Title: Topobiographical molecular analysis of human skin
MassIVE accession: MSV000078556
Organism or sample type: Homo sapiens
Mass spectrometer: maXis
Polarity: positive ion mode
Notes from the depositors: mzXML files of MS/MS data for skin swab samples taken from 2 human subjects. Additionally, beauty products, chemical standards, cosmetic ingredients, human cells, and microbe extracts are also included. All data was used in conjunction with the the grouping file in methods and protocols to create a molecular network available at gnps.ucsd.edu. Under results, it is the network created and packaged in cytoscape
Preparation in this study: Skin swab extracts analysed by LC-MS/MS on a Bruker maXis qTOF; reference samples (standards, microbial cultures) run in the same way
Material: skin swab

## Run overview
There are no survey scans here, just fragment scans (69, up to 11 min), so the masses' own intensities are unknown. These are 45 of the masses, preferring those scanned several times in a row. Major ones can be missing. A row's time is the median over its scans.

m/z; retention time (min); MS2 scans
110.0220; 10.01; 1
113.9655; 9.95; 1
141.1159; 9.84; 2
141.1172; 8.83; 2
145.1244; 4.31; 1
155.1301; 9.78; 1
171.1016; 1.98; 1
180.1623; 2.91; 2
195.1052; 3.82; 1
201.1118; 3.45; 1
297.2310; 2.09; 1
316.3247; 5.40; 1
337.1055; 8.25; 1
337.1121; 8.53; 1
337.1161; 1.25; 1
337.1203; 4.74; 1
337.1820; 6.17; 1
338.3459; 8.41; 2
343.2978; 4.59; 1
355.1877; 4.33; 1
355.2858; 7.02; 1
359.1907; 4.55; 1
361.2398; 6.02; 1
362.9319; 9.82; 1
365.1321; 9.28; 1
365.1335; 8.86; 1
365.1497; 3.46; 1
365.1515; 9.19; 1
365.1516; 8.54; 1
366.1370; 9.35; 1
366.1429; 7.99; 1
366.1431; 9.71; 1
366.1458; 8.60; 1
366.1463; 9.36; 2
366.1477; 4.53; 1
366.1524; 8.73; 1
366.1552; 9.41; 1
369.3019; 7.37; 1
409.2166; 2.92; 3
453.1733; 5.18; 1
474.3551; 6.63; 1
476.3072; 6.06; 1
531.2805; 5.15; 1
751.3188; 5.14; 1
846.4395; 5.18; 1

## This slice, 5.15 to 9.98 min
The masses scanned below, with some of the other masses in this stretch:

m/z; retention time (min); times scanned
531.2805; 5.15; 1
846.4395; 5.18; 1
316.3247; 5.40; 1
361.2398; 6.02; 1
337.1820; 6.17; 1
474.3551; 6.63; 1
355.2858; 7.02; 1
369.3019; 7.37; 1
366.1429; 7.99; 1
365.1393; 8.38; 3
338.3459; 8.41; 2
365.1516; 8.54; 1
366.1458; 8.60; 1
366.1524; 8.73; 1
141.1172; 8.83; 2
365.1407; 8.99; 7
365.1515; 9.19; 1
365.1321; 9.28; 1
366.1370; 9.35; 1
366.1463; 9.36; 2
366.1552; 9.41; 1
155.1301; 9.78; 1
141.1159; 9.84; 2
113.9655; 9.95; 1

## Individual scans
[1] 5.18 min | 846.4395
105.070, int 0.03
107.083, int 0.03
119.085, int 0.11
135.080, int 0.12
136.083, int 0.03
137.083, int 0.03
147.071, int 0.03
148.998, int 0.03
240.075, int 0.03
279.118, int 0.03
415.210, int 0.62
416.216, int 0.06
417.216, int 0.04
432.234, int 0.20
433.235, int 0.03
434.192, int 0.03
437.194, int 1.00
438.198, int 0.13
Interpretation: Ion formula probably C48H64NO12+. This ion alone may not settle the call. Estimated probability 0.74.
Peak formulas, by exact mass:
- 119.085: C9H11+
- 135.080: C9H11O+
- 415.210: C24H31O6+
- 437.194: C26H29O6+

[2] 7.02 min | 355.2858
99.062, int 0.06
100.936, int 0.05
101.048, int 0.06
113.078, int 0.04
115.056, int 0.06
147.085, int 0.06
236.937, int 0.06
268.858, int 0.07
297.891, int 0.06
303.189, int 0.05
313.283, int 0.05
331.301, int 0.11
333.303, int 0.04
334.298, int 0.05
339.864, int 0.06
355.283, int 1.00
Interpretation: Ion formula probably C21H39O4+. This scan alone may not settle the call.

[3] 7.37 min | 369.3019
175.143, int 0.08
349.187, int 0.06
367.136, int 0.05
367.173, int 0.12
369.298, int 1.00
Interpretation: Ion formula probably C22H41O4+. This scan alone may not settle the call.

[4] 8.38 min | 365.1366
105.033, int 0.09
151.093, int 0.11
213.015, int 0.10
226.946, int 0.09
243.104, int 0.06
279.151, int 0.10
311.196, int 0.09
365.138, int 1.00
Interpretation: Ion formula probably C20H22NaO5+. This ion alone may not settle the call.

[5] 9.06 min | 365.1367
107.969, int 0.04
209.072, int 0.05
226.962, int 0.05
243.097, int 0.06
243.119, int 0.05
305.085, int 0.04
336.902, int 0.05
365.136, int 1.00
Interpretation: Ion formula probably C20H22NaO5+. This scan alone may not settle the call.

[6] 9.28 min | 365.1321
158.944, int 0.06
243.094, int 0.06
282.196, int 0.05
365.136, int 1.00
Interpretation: Ion formula probably C20H22NaO5+. This scan alone may not settle the call.

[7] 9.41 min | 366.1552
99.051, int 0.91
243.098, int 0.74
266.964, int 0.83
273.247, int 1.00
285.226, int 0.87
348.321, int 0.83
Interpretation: Ion formula probably C16H25NNaO7+. This ion alone may not settle the call.

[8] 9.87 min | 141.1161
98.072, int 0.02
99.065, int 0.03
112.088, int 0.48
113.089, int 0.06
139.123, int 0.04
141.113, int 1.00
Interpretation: Tentatively Methenamine, C1N2CN3CN1CN(C2)C3 (C6H12N4, [M+H]+). Estimated probability 0.61.
Peak formulas, by exact mass:
- 98.072: C4H8N3+ (C2H5N lost)
- 112.088: C5H10N3+ (CH3N lost)
- 141.113: C6H13N4+ precursor
Possible structures for C6H12N4 [M+H]+ (probability):
- 61% Methenamine, C1N2CN3CN1CN(C2)C3
- 7% 1,3,5-triazatricyclo[3.3.1.03,7]nonan-7-amine, NC12CN3CN(CN1C3)C2
- 4% 1,3,5,7-tetrazatricyclo[5.1.1.13,5]decane, C1N2CN1CN1CN(C1)C2
- 28% something else

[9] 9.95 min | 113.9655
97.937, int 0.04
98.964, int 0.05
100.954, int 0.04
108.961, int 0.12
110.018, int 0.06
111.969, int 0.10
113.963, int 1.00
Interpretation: Reads as inorganic or metal-containing ion. Estimated probability 0.80.

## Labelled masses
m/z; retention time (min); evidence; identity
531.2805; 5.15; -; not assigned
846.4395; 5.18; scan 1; tentatively C48H64NO12+
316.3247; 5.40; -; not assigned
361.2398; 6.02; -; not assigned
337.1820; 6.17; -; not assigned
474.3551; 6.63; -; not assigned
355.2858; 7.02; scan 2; tentatively C21H39O4+
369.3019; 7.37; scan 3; tentatively C22H41O4+
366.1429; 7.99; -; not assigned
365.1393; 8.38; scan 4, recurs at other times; tentatively C20H22NaO5+ (perhaps background, or a peak's tail)
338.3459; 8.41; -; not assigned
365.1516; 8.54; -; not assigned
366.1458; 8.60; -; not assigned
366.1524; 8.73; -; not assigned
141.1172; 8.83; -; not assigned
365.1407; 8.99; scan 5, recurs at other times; tentatively C20H22NaO5+ (perhaps background, or a peak's tail)
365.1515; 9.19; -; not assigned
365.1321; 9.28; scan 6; tentatively C20H22NaO5+
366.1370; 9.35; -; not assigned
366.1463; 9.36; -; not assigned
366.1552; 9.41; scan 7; tentatively C16H25NNaO7+
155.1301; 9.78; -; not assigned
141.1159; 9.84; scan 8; tentatively Methenamine, C6H12N4 [M+H]+, usually a lab contaminant
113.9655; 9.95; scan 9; probably an inorganic or metal-containing ion